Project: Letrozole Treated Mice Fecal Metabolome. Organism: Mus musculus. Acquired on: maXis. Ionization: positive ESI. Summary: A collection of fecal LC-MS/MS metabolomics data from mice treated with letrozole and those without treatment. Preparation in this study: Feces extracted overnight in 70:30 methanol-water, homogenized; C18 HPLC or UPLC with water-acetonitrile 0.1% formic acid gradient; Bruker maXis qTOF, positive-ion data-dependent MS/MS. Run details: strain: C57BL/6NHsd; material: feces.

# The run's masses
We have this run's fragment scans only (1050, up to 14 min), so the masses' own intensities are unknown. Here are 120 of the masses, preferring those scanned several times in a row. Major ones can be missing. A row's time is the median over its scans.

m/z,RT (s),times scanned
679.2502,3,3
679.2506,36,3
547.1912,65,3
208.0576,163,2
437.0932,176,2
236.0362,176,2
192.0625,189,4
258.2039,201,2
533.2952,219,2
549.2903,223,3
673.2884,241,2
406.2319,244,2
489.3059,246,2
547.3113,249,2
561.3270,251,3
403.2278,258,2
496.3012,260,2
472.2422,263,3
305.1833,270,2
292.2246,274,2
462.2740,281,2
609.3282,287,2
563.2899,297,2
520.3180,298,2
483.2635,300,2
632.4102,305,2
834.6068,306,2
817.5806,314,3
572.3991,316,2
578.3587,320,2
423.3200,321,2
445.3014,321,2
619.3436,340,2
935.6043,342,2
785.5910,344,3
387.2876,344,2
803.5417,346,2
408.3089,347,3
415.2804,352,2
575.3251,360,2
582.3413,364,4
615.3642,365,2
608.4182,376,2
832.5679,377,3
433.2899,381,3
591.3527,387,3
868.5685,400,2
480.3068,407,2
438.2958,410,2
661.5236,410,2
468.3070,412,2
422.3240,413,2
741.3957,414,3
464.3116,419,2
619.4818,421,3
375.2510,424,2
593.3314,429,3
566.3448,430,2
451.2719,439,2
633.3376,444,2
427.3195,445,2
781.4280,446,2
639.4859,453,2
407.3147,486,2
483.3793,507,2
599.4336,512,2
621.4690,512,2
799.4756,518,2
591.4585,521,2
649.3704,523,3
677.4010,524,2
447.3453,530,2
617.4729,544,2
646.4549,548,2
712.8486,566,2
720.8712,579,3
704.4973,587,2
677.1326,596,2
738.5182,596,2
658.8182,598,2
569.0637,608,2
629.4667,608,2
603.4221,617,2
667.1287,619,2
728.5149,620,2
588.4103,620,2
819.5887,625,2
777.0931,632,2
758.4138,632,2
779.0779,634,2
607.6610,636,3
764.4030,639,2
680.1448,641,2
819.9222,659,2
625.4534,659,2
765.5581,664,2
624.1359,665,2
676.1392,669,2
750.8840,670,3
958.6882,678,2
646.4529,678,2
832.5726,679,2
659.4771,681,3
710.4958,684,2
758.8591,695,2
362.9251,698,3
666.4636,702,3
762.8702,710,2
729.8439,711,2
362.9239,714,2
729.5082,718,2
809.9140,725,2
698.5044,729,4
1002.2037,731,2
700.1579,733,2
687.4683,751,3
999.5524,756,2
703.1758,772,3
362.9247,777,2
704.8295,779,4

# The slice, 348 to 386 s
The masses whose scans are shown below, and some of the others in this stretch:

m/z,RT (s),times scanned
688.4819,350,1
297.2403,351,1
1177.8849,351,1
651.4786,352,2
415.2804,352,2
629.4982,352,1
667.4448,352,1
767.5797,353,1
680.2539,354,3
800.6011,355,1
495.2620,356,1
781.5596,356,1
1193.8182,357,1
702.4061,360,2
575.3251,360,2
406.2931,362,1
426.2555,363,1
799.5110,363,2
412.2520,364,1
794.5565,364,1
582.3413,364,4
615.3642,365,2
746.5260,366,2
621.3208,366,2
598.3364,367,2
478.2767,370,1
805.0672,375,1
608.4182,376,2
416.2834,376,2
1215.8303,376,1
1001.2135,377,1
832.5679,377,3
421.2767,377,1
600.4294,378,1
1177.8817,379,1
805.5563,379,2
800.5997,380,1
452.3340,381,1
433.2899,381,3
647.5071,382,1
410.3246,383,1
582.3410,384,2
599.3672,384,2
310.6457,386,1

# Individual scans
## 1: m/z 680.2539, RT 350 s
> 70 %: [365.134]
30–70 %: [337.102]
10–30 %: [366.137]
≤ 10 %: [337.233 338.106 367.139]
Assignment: Formula candidates: C32H42NO15+, score 0.29.

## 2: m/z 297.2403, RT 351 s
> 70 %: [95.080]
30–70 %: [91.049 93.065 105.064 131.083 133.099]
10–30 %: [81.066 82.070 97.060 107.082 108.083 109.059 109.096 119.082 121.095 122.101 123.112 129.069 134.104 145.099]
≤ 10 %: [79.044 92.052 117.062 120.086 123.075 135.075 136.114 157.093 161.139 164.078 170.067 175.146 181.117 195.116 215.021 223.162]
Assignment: Not annotated.

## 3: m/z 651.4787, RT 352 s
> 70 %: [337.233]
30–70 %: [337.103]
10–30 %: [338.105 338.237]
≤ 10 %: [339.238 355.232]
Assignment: The ion is C36H68NaO8+.

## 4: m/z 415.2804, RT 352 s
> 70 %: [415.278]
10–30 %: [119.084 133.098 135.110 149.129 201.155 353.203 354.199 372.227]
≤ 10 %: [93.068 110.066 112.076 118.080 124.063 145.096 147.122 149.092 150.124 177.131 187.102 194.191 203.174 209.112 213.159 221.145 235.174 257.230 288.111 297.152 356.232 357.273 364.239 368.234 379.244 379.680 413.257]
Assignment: Best ion formula, uncertain: C24H40NaO4+.

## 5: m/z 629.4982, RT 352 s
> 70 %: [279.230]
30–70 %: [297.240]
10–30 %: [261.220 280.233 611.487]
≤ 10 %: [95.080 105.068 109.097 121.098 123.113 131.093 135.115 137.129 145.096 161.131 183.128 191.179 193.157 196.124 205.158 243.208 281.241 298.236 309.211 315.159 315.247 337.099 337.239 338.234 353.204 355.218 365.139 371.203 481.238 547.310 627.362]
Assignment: Best ion formula, uncertain: C36H69O8+.
Peak formulas, by exact mass: 105.068 C8H9+; 135.115 C10H15+; 193.157 C13H21O+; 243.208 C18H27+; 261.220 C18H29O+; 279.230 C18H31O2+; 297.240 C18H33O3+; 315.247 C18H35O4+

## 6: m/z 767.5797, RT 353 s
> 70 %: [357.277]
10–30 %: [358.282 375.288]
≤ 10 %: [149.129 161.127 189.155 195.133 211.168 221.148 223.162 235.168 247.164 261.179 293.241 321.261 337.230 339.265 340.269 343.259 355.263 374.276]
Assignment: Ion C48H79O7+, likely [M+H]+ of C48H78O7; structure open. Class: Steroids and steroid derivatives.
Structure candidates for C48H78O7 [M+H]+, most likely first: CC(CCC(=O)OC1CCC2(C)C(C1)CC(O)C1C2CCC2(C)C(C(C)CCC(=O)O)CCC12)C1CCC2C3C(O)CC4CC(O)CCC4(C)C3CCC12C (0.12); CC(CCC(=O)OC1CCC2(C)C(CCC3C2CC(O)C2(C)C(C(C)CCC(=O)O)CCC32)C1)C1CCC2C3CCC4CC(O)CCC4(C)C3CC(O)C12C (0.08); CC(CCC(=O)O)C1CCC2C3C(O)CC4CC(OC(=O)CCC(C)C5CCC6C7CCC8CC(O)CCC8(C)C7CC(O)C56C)CCC4(C)C3CCC12C (0.03); CC(CCC(=O)OC1CCC2(C)C(C1)CC(O)C1C2CCC2(C)C(C(C)CCC(=O)O)CCC12)C1CCC2C3CC(O)C4CC(O)CCC4(C)C3CCC12C (0.03); CC(CCC(=O)OC1CC2CC(O)CCC2(C)C2CCC3(C)C(C(C)CCC(=O)O)CCC3C12)C1CCC2C3C(O)CC4CC(O)CCC4(C)C3CCC12C (0.03); not listed (0.71)
Peak formulas, by exact mass: 339.265 C24H35O+; 343.259 C23H35O2+; 357.277 C24H37O2+; 375.288 C24H39O3+

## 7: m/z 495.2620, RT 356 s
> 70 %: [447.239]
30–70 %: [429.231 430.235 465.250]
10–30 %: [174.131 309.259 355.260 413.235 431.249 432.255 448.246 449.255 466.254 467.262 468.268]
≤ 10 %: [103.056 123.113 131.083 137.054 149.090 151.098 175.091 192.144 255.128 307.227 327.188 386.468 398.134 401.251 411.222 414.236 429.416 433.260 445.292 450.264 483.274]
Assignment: Precursor loses CO to 467.262, CH2O to 465.250, CH2O2 to 449.255. Fragments with one fitting formula: 149.090 C5H13N2O3+. Formula candidates: C24H39N4O5S+, score 0.18.

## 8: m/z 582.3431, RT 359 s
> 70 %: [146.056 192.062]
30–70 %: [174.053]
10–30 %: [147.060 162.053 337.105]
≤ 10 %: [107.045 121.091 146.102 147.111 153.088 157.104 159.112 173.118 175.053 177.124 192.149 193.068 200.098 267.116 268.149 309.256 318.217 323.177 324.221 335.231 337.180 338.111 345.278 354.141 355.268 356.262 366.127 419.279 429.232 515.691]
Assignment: Best ion formula, uncertain: C34H48NO7+.
Peak formulas, by exact mass: 162.053 C9H8NO2+; 174.053 C10H8NO2+; 309.256 C23H33+; 335.231 C24H31O+; 337.105 C20H17O5+

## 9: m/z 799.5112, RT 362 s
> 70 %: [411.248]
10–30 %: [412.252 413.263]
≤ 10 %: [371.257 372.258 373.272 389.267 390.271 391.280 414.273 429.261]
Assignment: The ion is C48H72NaO8+. Class: Steroids and steroid derivatives.
Peak formulas, by exact mass: 371.257 C24H35O3+; 389.267 C24H37O4+

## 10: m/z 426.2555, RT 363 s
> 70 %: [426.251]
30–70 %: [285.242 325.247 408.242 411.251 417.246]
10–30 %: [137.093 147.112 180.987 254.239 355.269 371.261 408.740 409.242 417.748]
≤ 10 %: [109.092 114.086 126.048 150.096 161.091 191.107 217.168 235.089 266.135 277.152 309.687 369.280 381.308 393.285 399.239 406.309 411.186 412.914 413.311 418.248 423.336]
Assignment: Precursor loses H2O to 408.242, HCN to 399.239.

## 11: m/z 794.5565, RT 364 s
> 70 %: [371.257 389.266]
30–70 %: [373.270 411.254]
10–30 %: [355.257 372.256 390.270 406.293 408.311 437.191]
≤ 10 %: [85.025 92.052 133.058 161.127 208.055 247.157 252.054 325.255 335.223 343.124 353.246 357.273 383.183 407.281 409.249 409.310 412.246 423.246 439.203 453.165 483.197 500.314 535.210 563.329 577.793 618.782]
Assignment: Best ion formula, uncertain: C48H76NO8+. Another ion of the same compound would help confirm this.
Peak formulas, by exact mass: 353.246 C24H33O2+; 357.273 C24H37O2+; 371.257 C27H33N+•; 373.270 C24H37O3+; 383.183 C23H27O5+; 389.266 C24H37O4+; 406.293 C24H40NO4+; 409.249 C30H33O+; 409.310 C21H45O7+; 411.254 C29H33NO+•; 412.246 C25H34NO4+; 423.246 C27H35O4+; 437.191 C26H29O6+; 483.197 C27H31O8+; 500.314 C26H46NO8+; 563.329 C35H47O6+

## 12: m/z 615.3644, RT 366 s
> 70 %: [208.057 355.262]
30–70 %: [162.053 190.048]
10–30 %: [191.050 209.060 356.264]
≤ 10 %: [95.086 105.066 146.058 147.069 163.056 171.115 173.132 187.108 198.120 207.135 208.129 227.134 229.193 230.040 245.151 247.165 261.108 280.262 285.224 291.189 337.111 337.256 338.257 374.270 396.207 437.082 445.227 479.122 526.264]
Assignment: Best ion formula, uncertain: C34H51N2O8+. Class: Steroids and steroid derivatives.
Peak formulas, by exact mass: 146.058 C9H8NO+; 162.053 C9H8NO2+; 190.048 C10H8NO3+; 208.057 C10H10NO4+; 280.262 C18H34NO+; 355.262 C24H35O2+

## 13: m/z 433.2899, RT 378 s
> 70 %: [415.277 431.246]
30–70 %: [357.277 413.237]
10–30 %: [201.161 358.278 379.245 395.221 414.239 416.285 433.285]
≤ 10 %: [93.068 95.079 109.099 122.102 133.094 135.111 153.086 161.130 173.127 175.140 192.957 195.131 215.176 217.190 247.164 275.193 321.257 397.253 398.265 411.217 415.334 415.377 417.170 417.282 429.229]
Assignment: Precursor loses H2O to 415.277. Fragments with one fitting formula: 161.130 C12H17+, 135.111 C5H15N2O2+.

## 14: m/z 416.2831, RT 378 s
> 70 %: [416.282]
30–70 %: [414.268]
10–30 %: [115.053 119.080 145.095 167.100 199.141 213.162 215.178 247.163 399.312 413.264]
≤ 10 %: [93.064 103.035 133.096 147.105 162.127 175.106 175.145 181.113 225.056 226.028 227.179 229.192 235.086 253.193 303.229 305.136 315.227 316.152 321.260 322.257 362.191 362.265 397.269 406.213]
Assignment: Fragments with one fitting formula: 162.127 C11H16N+, 145.095 C6H13N2O2+, 115.053 C9H7+.

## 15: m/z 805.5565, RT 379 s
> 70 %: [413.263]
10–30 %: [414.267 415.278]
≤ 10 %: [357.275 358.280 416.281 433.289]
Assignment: Ion C48H78NaO8+, likely [M+Na]+ of C48H78O8; structure open. Another ion of the same compound would help confirm this.

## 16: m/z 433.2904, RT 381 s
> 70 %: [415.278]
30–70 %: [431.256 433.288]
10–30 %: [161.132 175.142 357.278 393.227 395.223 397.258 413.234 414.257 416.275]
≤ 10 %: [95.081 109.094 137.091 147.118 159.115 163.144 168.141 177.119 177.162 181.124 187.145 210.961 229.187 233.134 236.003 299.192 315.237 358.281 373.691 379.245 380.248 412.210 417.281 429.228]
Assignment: Precursor loses H2O to 415.278. Fragments with one fitting formula: 159.115 C12H15+.

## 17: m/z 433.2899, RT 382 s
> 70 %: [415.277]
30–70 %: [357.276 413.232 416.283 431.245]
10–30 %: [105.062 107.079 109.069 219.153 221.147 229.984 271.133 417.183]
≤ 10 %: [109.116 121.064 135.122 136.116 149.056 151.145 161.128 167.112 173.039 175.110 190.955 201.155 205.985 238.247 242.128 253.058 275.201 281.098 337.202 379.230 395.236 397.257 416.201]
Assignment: Precursor loses H2O to 415.277. Fragments with one fitting formula: 121.064 C8H9O+.

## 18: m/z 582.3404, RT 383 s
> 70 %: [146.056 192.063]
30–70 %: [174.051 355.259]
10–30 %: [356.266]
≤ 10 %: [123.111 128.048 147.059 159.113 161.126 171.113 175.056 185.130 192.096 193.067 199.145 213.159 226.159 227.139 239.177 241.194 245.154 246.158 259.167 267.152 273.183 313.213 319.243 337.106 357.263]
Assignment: Ion C34H48NO7+, likely [M+H]+ of C34H47NO7; structure open. Class: Steroids and steroid derivatives. A better scan would help confirm this.
Structure candidates for C34H47NO7 [M+H]+, most likely first: CC(CCC(=O)O)C1CCC2C3C(O)CC4CC(OC(=O)CC5C(=O)Nc6ccccc65)CCC4(C)C3CC(O)C12C (in silico) (0.15); not listed (0.85)
Peak formulas, by exact mass: 128.048 C9H6N+; 192.063 C10H10NO3+; 319.243 C17H35O5+; 355.259 C24H35O2+; 356.266 C24H36O2+•

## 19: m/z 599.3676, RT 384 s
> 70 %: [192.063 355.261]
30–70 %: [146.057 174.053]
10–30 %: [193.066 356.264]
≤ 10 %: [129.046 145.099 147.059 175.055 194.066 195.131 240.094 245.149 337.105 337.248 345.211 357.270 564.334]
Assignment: Appears at about the same time as scan 18, and together they fit one molecule, C34H47NO7, as [M+H]+ there and [M+NH4]+ here. So this ion is probably C34H51N2O7+.
Structure candidates for C34H47NO7 [M+NH4]+, most likely first: CC(CCC(=O)O)C1CCC2C3C(O)CC4CC(OC(=O)CC5C(=O)Nc6ccccc65)CCC4(C)C3CC(O)C12C (in silico) (0.15); not listed (0.85)
Peak formulas, by exact mass: 174.053 C10H8NO2+; 192.063 C10H10NO3+; 245.149 C16H21O2+; 355.261 C24H35O2+

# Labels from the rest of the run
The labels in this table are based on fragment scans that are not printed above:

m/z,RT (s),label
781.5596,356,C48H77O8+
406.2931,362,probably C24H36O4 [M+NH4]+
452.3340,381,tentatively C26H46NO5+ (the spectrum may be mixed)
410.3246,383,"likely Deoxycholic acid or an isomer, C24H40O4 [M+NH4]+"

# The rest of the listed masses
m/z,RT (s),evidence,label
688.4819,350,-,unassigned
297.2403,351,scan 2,unassigned
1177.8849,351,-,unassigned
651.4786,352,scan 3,C36H68NaO8+
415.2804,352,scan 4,tentatively C24H40NaO4+
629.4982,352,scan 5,tentatively C36H69O8+
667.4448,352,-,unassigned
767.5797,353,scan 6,probably C48H78O7 [M+H]+
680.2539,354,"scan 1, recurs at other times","unassigned (perhaps background, or a peak's tail)"
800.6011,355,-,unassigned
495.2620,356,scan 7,unassigned
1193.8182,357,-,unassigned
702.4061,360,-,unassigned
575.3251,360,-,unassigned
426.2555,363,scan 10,unassigned
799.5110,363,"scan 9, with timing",probably [2M+Na]+ of the molecule that gives 406.2931 (C24H36O4)
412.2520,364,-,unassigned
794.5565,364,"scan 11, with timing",probably [2M+NH4]+ of the molecule that gives 406.2931 (C24H36O4)
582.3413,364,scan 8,tentatively C34H48NO7+
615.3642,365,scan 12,tentatively C34H51N2O8+
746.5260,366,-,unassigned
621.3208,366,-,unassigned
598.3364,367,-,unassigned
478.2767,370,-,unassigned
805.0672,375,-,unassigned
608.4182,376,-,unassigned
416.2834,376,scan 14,unassigned
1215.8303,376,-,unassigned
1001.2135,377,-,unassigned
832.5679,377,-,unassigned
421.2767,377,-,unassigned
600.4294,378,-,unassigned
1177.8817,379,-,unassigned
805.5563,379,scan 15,probably C48H78O8 [M+Na]+
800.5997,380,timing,probably [M+NH4]+ of the molecule that gives 805.5563 (C48H78O8)
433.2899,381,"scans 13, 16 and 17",unassigned
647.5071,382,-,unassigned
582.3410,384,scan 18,probably C34H47NO7 [M+H]+
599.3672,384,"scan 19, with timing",probably [M+NH4]+ of the molecule that gives 582.3410 (C34H47NO7)
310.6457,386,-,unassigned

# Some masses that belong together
- At 362 s, 3 masses probably come from one molecule, C24H36O4: 406.2931 [M+NH4]+, 799.5110 [2M+Na]+ and 794.5565 [2M+NH4]+.
- At 379 s, 2 masses probably come from one molecule, C48H78O8: 805.5563 [M+Na]+ and 800.5997 [M+NH4]+.
- At 384 s, 2 masses probably come from one molecule, C34H47NO7: 582.3410 [M+H]+ and 599.3672 [M+NH4]+.